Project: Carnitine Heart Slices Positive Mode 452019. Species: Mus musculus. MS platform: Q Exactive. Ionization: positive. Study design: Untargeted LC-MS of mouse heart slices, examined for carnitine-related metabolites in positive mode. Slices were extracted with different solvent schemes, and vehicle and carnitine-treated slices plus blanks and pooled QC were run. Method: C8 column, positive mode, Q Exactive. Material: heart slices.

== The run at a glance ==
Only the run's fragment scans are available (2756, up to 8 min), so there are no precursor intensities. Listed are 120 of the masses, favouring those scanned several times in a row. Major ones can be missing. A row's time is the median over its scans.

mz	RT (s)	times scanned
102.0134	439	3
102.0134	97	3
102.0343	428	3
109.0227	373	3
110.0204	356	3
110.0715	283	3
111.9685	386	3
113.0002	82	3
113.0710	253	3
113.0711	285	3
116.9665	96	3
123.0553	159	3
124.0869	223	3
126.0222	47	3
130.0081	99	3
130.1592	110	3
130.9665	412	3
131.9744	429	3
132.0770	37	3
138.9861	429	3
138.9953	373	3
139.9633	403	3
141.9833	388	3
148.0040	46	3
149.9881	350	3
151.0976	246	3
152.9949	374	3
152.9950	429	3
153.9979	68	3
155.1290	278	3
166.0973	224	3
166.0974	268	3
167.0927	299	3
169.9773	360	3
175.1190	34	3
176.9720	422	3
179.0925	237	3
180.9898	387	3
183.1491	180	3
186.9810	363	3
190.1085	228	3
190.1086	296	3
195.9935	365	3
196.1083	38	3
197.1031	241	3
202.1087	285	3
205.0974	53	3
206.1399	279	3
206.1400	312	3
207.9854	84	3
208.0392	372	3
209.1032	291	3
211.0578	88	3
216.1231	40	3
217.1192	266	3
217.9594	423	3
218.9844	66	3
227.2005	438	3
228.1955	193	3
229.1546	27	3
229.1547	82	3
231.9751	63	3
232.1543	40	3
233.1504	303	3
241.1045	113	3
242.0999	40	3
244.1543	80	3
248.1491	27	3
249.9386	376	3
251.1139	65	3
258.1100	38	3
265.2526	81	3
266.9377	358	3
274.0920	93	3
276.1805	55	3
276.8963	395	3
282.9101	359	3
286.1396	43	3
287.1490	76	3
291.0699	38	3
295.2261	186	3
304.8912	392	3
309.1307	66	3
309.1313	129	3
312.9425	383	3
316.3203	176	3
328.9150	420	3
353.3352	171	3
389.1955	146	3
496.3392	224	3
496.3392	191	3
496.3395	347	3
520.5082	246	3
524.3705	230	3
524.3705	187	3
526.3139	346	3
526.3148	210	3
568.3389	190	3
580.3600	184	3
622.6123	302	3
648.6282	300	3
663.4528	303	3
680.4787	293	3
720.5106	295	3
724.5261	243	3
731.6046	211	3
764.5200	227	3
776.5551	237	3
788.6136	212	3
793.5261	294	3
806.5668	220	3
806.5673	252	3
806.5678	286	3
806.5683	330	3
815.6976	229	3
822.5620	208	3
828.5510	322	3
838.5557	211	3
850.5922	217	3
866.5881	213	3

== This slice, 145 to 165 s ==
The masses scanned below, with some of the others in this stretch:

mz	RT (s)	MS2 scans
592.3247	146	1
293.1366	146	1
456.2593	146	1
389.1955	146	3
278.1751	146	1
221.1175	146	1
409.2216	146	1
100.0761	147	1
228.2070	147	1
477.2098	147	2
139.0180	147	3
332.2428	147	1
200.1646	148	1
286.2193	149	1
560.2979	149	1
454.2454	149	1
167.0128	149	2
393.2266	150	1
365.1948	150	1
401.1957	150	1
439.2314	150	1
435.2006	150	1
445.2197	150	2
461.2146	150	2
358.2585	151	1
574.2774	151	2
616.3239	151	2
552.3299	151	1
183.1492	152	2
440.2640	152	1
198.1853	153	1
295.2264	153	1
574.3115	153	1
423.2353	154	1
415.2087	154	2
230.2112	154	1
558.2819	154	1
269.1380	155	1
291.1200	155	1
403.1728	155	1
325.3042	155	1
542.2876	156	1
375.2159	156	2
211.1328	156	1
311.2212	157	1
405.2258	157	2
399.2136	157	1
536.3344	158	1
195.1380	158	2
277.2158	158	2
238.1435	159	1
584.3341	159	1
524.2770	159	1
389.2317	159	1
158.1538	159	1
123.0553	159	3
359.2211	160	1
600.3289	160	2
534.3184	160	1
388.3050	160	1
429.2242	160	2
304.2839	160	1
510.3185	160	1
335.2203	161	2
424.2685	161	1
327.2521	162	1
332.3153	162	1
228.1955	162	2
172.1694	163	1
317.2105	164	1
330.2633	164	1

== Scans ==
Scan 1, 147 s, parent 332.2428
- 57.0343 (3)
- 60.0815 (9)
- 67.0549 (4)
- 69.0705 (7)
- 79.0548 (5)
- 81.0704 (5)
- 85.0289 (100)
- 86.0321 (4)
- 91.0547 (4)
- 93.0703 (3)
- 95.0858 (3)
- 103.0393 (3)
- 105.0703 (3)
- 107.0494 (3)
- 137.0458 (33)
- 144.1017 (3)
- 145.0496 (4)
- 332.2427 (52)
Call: CAR 10:0;O, C17H33NO5, [M+H]+; acylcarnitine by its class-specific fragments.
Peak formulas, by exact mass: 60.0815 = C3H10N+; 67.0549 = C5H7+; 69.0705 = C5H9+; 79.0548 = C6H7+; 81.0704 = C6H9+; 85.0289 = C4H5O2+; 91.0547 = C7H7+; 137.0458 = C4H9O5+; 332.2427 = precursor

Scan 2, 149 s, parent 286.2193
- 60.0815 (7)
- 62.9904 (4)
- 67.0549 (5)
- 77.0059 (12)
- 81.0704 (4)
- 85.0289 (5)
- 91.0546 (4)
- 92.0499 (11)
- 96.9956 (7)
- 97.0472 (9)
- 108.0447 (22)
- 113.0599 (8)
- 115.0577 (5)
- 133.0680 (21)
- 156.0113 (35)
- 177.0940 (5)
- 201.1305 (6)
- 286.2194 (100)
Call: By mass alone: 85.0289 C4H5O2+, 81.0704 C6H9+, 67.0549 C5H7+, 60.0815 C3H10N+.

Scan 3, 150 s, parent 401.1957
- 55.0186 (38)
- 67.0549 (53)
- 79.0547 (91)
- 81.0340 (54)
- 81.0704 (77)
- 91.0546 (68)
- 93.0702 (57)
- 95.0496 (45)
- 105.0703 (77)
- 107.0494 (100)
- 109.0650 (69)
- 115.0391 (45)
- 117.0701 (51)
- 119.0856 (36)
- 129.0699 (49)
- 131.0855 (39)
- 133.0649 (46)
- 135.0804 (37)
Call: By mass alone: 131.0855 C10H11+, 129.0699 C10H9+, 119.0856 C9H11+, 117.0701 C9H9+, 115.0391 C5H7O3+, 109.0650 C7H9O+, 107.0494 C7H7O+, 105.0703 C8H9+, 95.0496 C6H7O+, 93.0702 C7H9+, 91.0546 C7H7+, 81.0704 C6H9+, 81.0340 C5H5O+, 79.0547 C6H7+, 67.0549 C5H7+, 55.0186 C3H3O+. Often a marker: 91.0546 (benzyl or tropylium); isomers are possible.

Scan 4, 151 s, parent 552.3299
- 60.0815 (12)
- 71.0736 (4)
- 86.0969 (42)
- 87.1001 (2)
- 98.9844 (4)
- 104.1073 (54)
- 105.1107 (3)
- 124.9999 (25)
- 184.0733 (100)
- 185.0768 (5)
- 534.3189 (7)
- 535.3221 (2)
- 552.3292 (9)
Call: Tentatively the lipid LPC 18:2;O2 (C26H50NO9P, [M+H]+).
Peak formulas, by exact mass: 60.0815 = C3H10N+; 86.0969 = C5H12N+; 104.1073 = C5H14NO+; 124.9999 = C2H6O4P+; 184.0733 = C5H15NO4P+; 534.3189 = C26H49NO8P+ (loss of H2O); 552.3292 = precursor

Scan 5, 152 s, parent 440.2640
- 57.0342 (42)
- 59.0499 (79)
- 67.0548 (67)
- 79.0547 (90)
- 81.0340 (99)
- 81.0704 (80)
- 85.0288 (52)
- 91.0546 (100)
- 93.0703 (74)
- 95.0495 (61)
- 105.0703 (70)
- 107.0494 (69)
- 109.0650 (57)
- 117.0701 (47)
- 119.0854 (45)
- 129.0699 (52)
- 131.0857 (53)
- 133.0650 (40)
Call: Ranked ion formulas (unconfirmed): C23H38NO7+, score 0.81. If C23H38NO7+: fragments: 133.0650 C9H9O+, 131.0857 C10H11+, 129.0699 C10H9+, 119.0854 C9H11+, 117.0701 C9H9+, 109.0650 C7H9O+, 107.0494 C7H7O+, 105.0703 C8H9+, 95.0495 C6H7O+, 93.0703 C7H9+, 91.0546 C7H7+, 85.0288 C4H5O2+, 81.0704 C6H9+, 81.0340 C5H5O+, 79.0547 C6H7+, 67.0548 C5H7+, 59.0499 C3H7O+, 57.0342 C3H5O+.

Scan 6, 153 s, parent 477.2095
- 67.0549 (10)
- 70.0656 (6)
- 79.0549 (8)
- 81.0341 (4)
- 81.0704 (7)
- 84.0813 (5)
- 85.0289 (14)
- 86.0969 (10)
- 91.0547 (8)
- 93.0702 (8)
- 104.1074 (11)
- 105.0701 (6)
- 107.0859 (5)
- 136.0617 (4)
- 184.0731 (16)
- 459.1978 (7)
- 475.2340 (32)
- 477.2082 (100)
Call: By mass alone: 107.0859 C8H11+, 105.0701 C8H9+, 104.1074 C5H14NO+, 93.0702 C7H9+, 91.0547 C7H7+, 86.0969 C5H12N+, 85.0289 C4H5O2+, 84.0813 C5H10N+, 81.0704 C6H9+, 81.0341 C5H5O+, 79.0549 C6H7+, 70.0656 C4H8N+, 67.0549 C5H7+. Often a marker: 104.1074 (choline), 91.0547 (benzyl or tropylium), 84.0813 (lysine or pipecolate immonium); isomers are possible.

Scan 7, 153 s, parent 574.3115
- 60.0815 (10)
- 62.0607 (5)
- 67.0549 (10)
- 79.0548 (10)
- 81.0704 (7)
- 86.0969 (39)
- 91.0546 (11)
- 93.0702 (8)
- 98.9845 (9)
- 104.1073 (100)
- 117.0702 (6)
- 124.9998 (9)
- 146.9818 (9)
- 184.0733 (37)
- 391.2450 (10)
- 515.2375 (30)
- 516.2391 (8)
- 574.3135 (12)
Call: Comes out with scan 4, and the two masses fit one molecule, C26H50NO9P, as [M+H]+ there and [M+Na]+ here. Going by this scan only: Likely formula C28H48NO9P ([M+H]+, ion C28H49NO9P+). A better scan would help confirm this.
Peak formulas, by exact mass: 60.0815 = C3H10N+; 62.0607 = C2H8NO+; 67.0549 = C5H7+; 79.0548 = C6H7+; 81.0704 = C6H9+; 86.0969 = C5H12N+; 91.0546 = C7H7+; 93.0702 = C7H9+; 98.9845 = H4O4P+; 104.1073 = C5H14NO+; 117.0702 = C9H9+; 124.9998 = C2H6O4P+; 184.0733 = C5H15NO4P+; 574.3135 = precursor

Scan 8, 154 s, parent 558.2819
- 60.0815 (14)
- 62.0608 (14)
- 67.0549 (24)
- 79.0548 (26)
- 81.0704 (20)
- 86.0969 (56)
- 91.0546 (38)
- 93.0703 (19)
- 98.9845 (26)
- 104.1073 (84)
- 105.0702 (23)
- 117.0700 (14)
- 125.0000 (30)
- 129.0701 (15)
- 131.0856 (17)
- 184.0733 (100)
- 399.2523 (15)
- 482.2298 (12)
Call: Ranked ion formulas (unconfirmed): C27H45NO9P+, score 0.83; C32H41NNaO6+, score 0.12. The first would be C27H44NO9P as [M+H]+. If C27H45NO9P+: fragments: 482.2298 C24H37NO7P+, 184.0733 C5H15NO4P+, 131.0856 C10H11+, 129.0701 C10H9+, 125.0000 C2H6O4P+, 117.0700 C9H9+, 105.0702 C8H9+, 104.1073 C5H14NO+, 98.9845 H4O4P+, 93.0703 C7H9+, 91.0546 C7H7+, 86.0969 C5H12N+, 81.0704 C6H9+, 79.0548 C6H7+, 67.0549 C5H7+, 62.0608 C2H8NO+, 60.0815 C3H10N+.

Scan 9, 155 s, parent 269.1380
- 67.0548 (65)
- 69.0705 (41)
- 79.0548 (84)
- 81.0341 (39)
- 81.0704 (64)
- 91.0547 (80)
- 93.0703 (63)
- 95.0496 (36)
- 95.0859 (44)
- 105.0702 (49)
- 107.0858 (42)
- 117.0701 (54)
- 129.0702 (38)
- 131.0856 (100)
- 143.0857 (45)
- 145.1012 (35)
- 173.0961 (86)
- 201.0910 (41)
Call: Likely formula C14H20O5 ([M+H]+, ion C14H21O5+).
Peak formulas, by exact mass: 67.0548 = C5H7+; 69.0705 = C5H9+; 79.0548 = C6H7+; 81.0341 = C5H5O+; 81.0704 = C6H9+; 91.0547 = C7H7+; 93.0703 = C7H9+; 95.0496 = C6H7O+; 95.0859 = C7H11+; 105.0702 = C8H9+; 107.0858 = C8H11+; 117.0701 = C9H9+; 129.0702 = C10H9+; 131.0856 = C10H11+; 143.0857 = C11H11+; 145.1012 = C11H13+; 173.0961 = C12H13O+; 201.0910 = C13H13O2+

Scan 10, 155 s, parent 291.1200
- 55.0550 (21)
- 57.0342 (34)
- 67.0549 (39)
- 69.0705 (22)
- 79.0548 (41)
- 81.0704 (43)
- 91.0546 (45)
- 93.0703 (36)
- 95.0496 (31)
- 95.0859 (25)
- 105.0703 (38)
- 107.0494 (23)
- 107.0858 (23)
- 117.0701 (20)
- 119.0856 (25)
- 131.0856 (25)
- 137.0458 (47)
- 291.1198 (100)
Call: Comes out with scan 9, and together they fit one molecule, C14H20O5, as [M+H]+ there and [M+Na]+ here. Without that clue: By mass alone: 131.0856 C10H11+, 119.0856 C9H11+, 117.0701 C9H9+, 107.0858 C8H11+, 107.0494 C7H7O+, 105.0703 C8H9+, 95.0859 C7H11+, 95.0496 C6H7O+, 93.0703 C7H9+, 91.0546 C7H7+, 81.0704 C6H9+, 79.0548 C6H7+, 69.0705 C5H9+, 67.0549 C5H7+, 57.0342 C3H5O+, 55.0550 C4H7+. Often a marker: 91.0546 (benzyl or tropylium); isomers are possible.

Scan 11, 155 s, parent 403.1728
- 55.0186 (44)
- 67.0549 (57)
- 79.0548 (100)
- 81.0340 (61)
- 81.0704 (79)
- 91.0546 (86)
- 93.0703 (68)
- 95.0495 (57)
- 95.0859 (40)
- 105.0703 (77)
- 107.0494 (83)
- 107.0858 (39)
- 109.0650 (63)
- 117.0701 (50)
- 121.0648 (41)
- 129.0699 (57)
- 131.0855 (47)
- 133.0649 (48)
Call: By mass alone: 131.0855 C10H11+, 129.0699 C10H9+, 117.0701 C9H9+, 109.0650 C7H9O+, 107.0858 C8H11+, 107.0494 C7H7O+, 105.0703 C8H9+, 95.0859 C7H11+, 95.0495 C6H7O+, 93.0703 C7H9+, 91.0546 C7H7+, 81.0704 C6H9+, 81.0340 C5H5O+, 79.0548 C6H7+, 67.0549 C5H7+, 55.0186 C3H3O+. Often a marker: 91.0546 (benzyl or tropylium); isomers are possible.

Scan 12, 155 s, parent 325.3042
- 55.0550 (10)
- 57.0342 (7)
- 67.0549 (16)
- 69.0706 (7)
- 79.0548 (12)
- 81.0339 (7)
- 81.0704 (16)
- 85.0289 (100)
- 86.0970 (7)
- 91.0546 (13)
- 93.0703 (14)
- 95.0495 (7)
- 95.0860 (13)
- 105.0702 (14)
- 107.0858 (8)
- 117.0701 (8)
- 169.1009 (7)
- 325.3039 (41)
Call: By mass alone: 117.0701 C9H9+, 107.0858 C8H11+, 105.0702 C8H9+, 95.0860 C7H11+, 95.0495 C6H7O+, 93.0703 C7H9+, 91.0546 C7H7+, 86.0970 C5H12N+, 85.0289 C4H5O2+, 81.0704 C6H9+, 81.0339 C5H5O+, 79.0548 C6H7+, 69.0706 C5H9+, 67.0549 C5H7+, 57.0342 C3H5O+, 55.0550 C4H7+.

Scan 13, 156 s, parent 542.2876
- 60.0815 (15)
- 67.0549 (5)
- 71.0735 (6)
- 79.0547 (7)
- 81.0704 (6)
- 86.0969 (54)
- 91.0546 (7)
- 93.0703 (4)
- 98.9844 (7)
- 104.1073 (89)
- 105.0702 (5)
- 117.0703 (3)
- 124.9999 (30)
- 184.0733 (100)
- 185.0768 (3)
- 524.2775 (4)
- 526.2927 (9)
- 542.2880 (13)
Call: Ranked ion formulas (unconfirmed): C27H45NO8P+, score 0.79. The first would be C27H44NO8P as [M+H]+. If C27H45NO8P+: assigned ions: 184.0733 C5H15NO4P+, 124.9999 C2H6O4P+, 105.0702 C8H9+, 104.1073 C5H14NO+, 98.9844 H4O4P+, 93.0703 C7H9+, 91.0546 C7H7+, 86.0969 C5H12N+, 81.0704 C6H9+, 79.0547 C6H7+, 67.0549 C5H7+, 60.0815 C3H10N+.

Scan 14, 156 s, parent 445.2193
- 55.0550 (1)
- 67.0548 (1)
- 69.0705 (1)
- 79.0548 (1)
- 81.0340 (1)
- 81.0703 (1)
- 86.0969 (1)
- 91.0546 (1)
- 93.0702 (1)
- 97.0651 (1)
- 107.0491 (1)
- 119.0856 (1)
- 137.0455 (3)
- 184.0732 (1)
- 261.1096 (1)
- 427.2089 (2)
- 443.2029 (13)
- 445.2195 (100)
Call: Ranked ion formulas (unconfirmed): C20H33N2O9+, score 0.17. By mass alone: 119.0856 C9H11+, 93.0702 C7H9+, 91.0546 C7H7+, 86.0969 C5H12N+, 81.0703 C6H9+, 81.0340 C5H5O+, 67.0548 C5H7+.

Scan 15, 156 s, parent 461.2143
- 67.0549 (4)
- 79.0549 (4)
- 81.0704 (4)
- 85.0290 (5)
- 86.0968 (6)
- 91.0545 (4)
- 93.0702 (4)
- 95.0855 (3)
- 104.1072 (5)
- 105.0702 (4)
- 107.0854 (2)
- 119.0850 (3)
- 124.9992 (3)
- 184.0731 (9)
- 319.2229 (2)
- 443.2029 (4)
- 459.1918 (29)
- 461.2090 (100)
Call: By mass alone: 107.0854 C8H11+, 105.0702 C8H9+, 104.1072 C5H14NO+, 95.0855 C7H11+, 93.0702 C7H9+, 91.0545 C7H7+, 86.0968 C5H12N+, 85.0290 C4H5O2+, 81.0704 C6H9+, 79.0549 C6H7+, 67.0549 C5H7+. Often a marker: 104.1072 (choline); isomers are possible.

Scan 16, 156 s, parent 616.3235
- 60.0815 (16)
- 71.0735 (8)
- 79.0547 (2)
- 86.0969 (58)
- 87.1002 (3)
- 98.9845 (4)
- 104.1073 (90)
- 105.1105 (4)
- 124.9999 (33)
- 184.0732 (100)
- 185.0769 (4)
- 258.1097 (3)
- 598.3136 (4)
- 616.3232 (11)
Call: Tentatively the lipid LPC 22:6;O3 (C30H50NO10P, [M+H]+).
Peak formulas, by exact mass: 60.0815 = C3H10N+; 86.0969 = C5H12N+; 98.9845 = H4O4P+; 104.1073 = C5H14NO+; 124.9999 = C2H6O4P+; 184.0732 = C5H15NO4P+; 616.3232 = precursor

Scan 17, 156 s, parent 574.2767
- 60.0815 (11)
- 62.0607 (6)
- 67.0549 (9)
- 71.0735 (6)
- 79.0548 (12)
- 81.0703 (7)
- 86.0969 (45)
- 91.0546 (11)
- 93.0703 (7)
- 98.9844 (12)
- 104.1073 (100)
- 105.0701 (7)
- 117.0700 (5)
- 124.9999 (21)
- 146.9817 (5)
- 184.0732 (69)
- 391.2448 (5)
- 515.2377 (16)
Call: Ranked ion formulas (unconfirmed): C32H41NNaO7+, score 0.10. By mass alone: 117.0700 C9H9+, 105.0701 C8H9+, 104.1073 C5H14NO+, 93.0703 C7H9+, 91.0546 C7H7+, 86.0969 C5H12N+, 81.0703 C6H9+, 79.0548 C6H7+, 67.0549 C5H7+, 62.0607 C2H8NO+, 60.0815 C3H10N+. Often a marker: 104.1073 (choline); isomers are possible.

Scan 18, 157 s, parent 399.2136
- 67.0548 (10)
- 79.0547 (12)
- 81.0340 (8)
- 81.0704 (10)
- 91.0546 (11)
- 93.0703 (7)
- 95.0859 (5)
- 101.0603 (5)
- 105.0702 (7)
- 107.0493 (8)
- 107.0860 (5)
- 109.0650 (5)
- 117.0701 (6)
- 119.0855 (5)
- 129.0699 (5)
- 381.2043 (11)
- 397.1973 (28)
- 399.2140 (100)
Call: Ranked ion formulas (unconfirmed): C19H31N2O7+, score 0.25. Losses from the precursor: H2O to 381.2043. By mass alone: 129.0699 C10H9+, 119.0855 C9H11+, 117.0701 C9H9+, 109.0650 C7H9O+, 107.0860 C8H11+, 105.0702 C8H9+, 101.0603 C5H9O2+, 95.0859 C7H11+, 93.0703 C7H9+, 91.0546 C7H7+, 81.0704 C6H9+, 81.0340 C5H5O+, 79.0547 C6H7+, 67.0548 C5H7+. Often a marker: 91.0546 (benzyl or tropylium); isomers are possible.

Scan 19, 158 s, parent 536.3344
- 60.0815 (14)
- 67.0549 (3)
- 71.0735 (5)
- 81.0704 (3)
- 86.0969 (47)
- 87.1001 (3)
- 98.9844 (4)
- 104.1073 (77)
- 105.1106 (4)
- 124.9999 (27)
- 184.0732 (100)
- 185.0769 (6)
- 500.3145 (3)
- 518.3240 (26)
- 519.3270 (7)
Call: Likely formula C26H50NO8P ([M+H]+, ion C26H51NO8P+). Class: Glycerophospholipids.
Peak formulas, by exact mass: 60.0815 = C3H10N+; 86.0969 = C5H12N+; 104.1073 = C5H14NO+; 124.9999 = C2H6O4P+; 184.0732 = C5H15NO4P+; 518.3240 = C26H49NO7P+ (loss of H2O)

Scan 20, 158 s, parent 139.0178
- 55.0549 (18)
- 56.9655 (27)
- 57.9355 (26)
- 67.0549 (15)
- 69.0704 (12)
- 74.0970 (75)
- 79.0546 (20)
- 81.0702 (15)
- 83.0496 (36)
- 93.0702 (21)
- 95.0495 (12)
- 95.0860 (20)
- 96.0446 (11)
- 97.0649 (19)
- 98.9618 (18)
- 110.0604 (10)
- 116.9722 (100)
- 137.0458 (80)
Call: Reads as inorganic or metal-containing ion. A better scan would help confirm this.

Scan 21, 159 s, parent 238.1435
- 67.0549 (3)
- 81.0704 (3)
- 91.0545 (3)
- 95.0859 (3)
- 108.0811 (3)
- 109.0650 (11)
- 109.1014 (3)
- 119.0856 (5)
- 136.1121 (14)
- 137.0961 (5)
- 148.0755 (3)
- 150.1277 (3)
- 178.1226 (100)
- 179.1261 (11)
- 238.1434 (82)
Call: Likely formula C13H19NO3 ([M+H]+, ion C13H20NO3+).
Peak formulas, by exact mass: 109.0650 = C7H9O+; 119.0856 = C9H11+; 136.1121 = C9H14N+; 137.0961 = C9H13O+; 178.1226 = C11H16NO+ (loss of C2H4O2); 238.1434 = precursor

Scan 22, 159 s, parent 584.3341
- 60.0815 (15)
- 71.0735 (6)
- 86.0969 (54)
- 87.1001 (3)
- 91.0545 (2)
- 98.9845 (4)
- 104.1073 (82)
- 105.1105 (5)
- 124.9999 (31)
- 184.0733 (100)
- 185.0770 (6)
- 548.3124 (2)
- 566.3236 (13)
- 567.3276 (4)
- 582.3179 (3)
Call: Tentatively the lipid LPC 22:6;O (C30H50NO8P, [M+H]+).
Peak formulas, by exact mass: 60.0815 = C3H10N+; 86.0969 = C5H12N+; 98.9845 = H4O4P+; 104.1073 = C5H14NO+; 124.9999 = C2H6O4P+; 184.0733 = C5H15NO4P+; 566.3236 = C30H49NO7P+ (loss of H2O)

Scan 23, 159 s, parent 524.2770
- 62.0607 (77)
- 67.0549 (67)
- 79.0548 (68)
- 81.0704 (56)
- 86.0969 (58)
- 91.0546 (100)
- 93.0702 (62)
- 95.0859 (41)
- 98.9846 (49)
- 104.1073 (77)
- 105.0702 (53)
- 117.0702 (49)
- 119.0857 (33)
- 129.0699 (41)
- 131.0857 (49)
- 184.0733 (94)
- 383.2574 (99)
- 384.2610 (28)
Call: Ranked ion formulas (unconfirmed): C27H43NO7P+, score 0.77. The first would be C27H42NO7P as [M+H]+. If C27H43NO7P+: assigned product ions: 184.0733 C5H15NO4P+, 131.0857 C10H11+, 129.0699 C10H9+, 119.0857 C9H11+, 117.0702 C9H9+, 105.0702 C8H9+, 104.1073 C5H14NO+, 98.9846 H4O4P+, 95.0859 C7H11+, 93.0702 C7H9+, 91.0546 C7H7+, 86.0969 C5H12N+, 81.0704 C6H9+, 79.0548 C6H7+, 67.0549 C5H7+, 62.0607 C2H8NO+.

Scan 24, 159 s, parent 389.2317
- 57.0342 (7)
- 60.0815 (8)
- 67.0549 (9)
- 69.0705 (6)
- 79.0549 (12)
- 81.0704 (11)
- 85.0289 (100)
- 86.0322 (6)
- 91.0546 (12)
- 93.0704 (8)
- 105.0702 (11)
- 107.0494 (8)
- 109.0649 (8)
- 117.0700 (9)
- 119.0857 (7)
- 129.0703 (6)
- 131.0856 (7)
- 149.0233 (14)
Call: Ion formula probably C23H33O5+. Another ion of the same compound would help confirm this.
Peak formulas, by exact mass: 57.0342 = C3H5O+; 67.0549 = C5H7+; 69.0705 = C5H9+; 79.0549 = C6H7+; 81.0704 = C6H9+; 85.0289 = C4H5O2+; 91.0546 = C7H7+; 93.0704 = C7H9+; 105.0702 = C8H9+; 107.0494 = C7H7O+; 109.0649 = C7H9O+; 117.0700 = C9H9+; 119.0857 = C9H11+; 129.0703 = C10H9+; 131.0856 = C10H11+; 149.0233 = C8H5O3+

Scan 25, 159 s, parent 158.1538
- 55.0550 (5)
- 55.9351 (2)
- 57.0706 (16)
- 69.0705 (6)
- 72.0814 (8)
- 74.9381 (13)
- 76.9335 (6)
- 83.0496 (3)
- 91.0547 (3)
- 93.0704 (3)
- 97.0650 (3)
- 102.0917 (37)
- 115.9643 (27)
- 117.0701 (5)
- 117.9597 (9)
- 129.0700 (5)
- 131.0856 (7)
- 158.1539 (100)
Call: Likely formula C9H19NO ([M+H]+, ion C9H20NO+).
Peak formulas, by exact mass: 55.0550 = C4H7+; 57.0706 = C4H9+; 69.0705 = C5H9+ (loss of C4H11NO); 72.0814 = C4H10N+ (loss of C5H10O); 83.0496 = C5H7O+; 102.0917 = C5H12NO+ (loss of C4H8); 158.1539 = precursor

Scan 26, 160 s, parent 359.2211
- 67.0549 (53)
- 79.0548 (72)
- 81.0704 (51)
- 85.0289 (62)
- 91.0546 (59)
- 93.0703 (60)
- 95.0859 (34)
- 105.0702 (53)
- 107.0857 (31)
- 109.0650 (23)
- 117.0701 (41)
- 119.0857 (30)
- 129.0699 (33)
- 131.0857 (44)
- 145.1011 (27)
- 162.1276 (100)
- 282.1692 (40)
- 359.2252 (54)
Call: By mass alone: 162.1276 C11H16N+, 145.1011 C11H13+, 131.0857 C10H11+, 129.0699 C10H9+, 119.0857 C9H11+, 117.0701 C9H9+, 107.0857 C8H11+, 105.0702 C8H9+, 95.0859 C7H11+, 93.0703 C7H9+, 91.0546 C7H7+, 85.0289 C4H5O2+, 81.0704 C6H9+, 79.0548 C6H7+, 67.0549 C5H7+. Often a marker: 91.0546 (benzyl or tropylium); isomers are possible.

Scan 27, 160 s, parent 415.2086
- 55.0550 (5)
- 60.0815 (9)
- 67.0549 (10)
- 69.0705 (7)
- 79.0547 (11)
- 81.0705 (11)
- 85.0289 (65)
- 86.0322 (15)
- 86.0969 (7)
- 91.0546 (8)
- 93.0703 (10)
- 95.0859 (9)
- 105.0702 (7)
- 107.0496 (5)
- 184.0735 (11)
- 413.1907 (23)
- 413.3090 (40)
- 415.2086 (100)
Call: By mass alone: 107.0496 C7H7O+, 105.0702 C8H9+, 95.0859 C7H11+, 93.0703 C7H9+, 91.0546 C7H7+, 86.0969 C5H12N+, 85.0289 C4H5O2+, 81.0705 C6H9+, 79.0547 C6H7+, 69.0705 C5H9+, 67.0549 C5H7+, 60.0815 C3H10N+, 55.0550 C4H7+. Often a marker: 85.0289 (the acylcarnitine marker); isomers are possible.

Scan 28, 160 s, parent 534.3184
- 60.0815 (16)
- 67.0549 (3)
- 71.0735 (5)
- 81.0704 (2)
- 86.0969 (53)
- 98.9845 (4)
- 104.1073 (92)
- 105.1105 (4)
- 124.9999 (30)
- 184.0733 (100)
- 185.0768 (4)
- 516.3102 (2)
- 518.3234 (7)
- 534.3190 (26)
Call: Probably PC 18:2, C26H48NO8P, as [M+H]+.
Peak formulas, by exact mass: 60.0815 = C3H10N+; 86.0969 = C5H12N+; 98.9845 = H4O4P+; 104.1073 = C5H14NO+; 124.9999 = C2H6O4P+; 184.0733 = C5H15NO4P+; 534.3190 = precursor

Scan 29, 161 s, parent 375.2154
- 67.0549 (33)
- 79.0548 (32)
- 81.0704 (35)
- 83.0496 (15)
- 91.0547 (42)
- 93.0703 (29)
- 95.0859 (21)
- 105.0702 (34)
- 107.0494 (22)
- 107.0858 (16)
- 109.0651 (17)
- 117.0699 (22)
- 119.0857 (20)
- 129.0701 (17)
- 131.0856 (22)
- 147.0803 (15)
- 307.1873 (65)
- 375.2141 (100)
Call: By mass alone: 131.0856 C10H11+, 129.0701 C10H9+, 119.0857 C9H11+, 117.0699 C9H9+, 109.0651 C7H9O+, 107.0858 C8H11+, 107.0494 C7H7O+, 105.0702 C8H9+, 95.0859 C7H11+, 93.0703 C7H9+, 91.0547 C7H7+, 83.0496 C5H7O+, 81.0704 C6H9+, 79.0548 C6H7+, 67.0549 C5H7+. Often a marker: 91.0547 (benzyl or tropylium); isomers are possible.

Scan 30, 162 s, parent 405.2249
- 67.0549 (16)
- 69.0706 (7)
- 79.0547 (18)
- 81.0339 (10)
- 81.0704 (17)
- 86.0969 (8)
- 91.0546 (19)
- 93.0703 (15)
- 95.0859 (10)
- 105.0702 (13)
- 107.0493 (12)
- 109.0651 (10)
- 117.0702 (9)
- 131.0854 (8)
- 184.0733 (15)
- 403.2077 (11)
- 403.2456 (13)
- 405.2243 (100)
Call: By mass alone: 131.0854 C10H11+, 117.0702 C9H9+, 109.0651 C7H9O+, 105.0702 C8H9+, 95.0859 C7H11+, 93.0703 C7H9+, 91.0546 C7H7+, 86.0969 C5H12N+, 81.0704 C6H9+, 81.0339 C5H5O+, 79.0547 C6H7+, 69.0706 C5H9+, 67.0549 C5H7+. Often a marker: 91.0546 (benzyl or tropylium); isomers are possible.

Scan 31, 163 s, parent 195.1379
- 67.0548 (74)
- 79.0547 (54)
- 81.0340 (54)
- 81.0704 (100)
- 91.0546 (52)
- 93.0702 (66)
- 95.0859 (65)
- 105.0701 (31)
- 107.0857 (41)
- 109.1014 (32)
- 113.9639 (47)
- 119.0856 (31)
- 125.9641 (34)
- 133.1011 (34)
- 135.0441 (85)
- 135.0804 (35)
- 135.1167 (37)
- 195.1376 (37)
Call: Likely formula C12H18O2 ([M+H]+, ion C12H19O2+).
Peak formulas, by exact mass: 67.0548 = C5H7+; 79.0547 = C6H7+; 81.0340 = C5H5O+; 81.0704 = C6H9+; 91.0546 = C7H7+; 93.0702 = C7H9+; 95.0859 = C7H11+; 105.0701 = C8H9+ (loss of C4H10O2); 107.0857 = C8H11+ (loss of C4H8O2); 109.1014 = C8H13+ (loss of C4H6O2); 119.0856 = C9H11+ (loss of C3H8O2); 133.1011 = C10H13+ (loss of C2H6O2); 135.0804 = C9H11O+ (loss of C3H8O); 135.1167 = C10H15+ (loss of C2H4O2); 195.1376 = precursor

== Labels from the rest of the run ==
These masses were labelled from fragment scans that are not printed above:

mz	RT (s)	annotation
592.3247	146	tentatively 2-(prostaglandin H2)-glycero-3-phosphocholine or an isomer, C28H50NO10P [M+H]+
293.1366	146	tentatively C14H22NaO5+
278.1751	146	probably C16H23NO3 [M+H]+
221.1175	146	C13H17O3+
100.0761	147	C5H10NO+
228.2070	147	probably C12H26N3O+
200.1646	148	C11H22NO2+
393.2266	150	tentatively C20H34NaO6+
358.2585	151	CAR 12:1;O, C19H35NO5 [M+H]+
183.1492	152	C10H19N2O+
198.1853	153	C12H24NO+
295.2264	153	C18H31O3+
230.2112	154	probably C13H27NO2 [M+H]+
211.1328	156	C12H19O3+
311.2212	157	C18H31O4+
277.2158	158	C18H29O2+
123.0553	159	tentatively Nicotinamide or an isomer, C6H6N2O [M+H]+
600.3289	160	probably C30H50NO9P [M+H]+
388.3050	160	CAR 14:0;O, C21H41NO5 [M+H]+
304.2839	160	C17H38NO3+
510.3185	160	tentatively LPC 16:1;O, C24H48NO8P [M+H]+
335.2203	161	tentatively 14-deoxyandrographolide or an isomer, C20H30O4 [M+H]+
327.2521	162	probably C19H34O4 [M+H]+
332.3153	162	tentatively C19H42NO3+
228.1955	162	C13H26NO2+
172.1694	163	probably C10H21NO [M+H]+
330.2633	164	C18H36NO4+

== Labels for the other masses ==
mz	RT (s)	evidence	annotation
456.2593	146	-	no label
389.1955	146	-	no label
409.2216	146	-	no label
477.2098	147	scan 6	no label
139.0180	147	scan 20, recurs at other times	probably an inorganic or metal-containing ion (perhaps background, or a peak's tail)
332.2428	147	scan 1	CAR 10:0;O, C17H33NO5 [M+H]+
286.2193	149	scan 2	no label
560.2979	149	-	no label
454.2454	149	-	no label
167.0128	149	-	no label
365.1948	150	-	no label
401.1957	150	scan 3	no label
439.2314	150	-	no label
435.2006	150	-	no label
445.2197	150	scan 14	no label
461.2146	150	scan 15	no label
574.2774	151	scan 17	no label
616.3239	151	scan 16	tentatively LPC 22:6;O3, C30H50NO10P [M+H]+
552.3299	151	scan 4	tentatively LPC 18:2;O2, C26H50NO9P [M+H]+
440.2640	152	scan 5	no label
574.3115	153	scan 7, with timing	probably C28H48NO9P [M+H]+, though it may just be [M+Na]+ of the molecule that gives 552.3299 (tentatively LPC 18:2;O2)
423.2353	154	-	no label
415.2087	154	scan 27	no label
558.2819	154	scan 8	no label
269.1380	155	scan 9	probably C14H20O5 [M+H]+
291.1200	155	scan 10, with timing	probably [M+Na]+ of the molecule that gives 269.1380 (C14H20O5)
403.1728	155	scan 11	no label
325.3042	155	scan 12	no label
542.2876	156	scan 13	no label
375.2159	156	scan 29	no label
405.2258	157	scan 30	no label
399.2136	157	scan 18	no label
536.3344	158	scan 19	probably C26H50NO8P [M+H]+
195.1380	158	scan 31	probably C12H18O2 [M+H]+
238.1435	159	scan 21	probably C13H19NO3 [M+H]+
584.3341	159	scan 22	tentatively LPC 22:6;O, C30H50NO8P [M+H]+
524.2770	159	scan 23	no label
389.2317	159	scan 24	tentatively C23H33O5+
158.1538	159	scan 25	probably C9H19NO [M+H]+
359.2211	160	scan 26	no label
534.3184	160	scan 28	likely PC 18:2, C26H48NO8P [M+H]+
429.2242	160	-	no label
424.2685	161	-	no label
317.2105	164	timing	probably [M+H-H2O]+ of the molecule that gives 335.2203 (tentatively 14-deoxyandrographolide or an isomer)

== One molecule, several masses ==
- At 155 s, 2 masses probably come from one molecule, C14H20O5: 269.1380 [M+H]+ and 291.1200 [M+Na]+.
- At 161 s, 2 masses probably come from one molecule, tentatively 14-deoxyandrographolide or an isomer (C20H30O4): 335.2203 [M+H]+ and 317.2105 [M+H-H2O]+.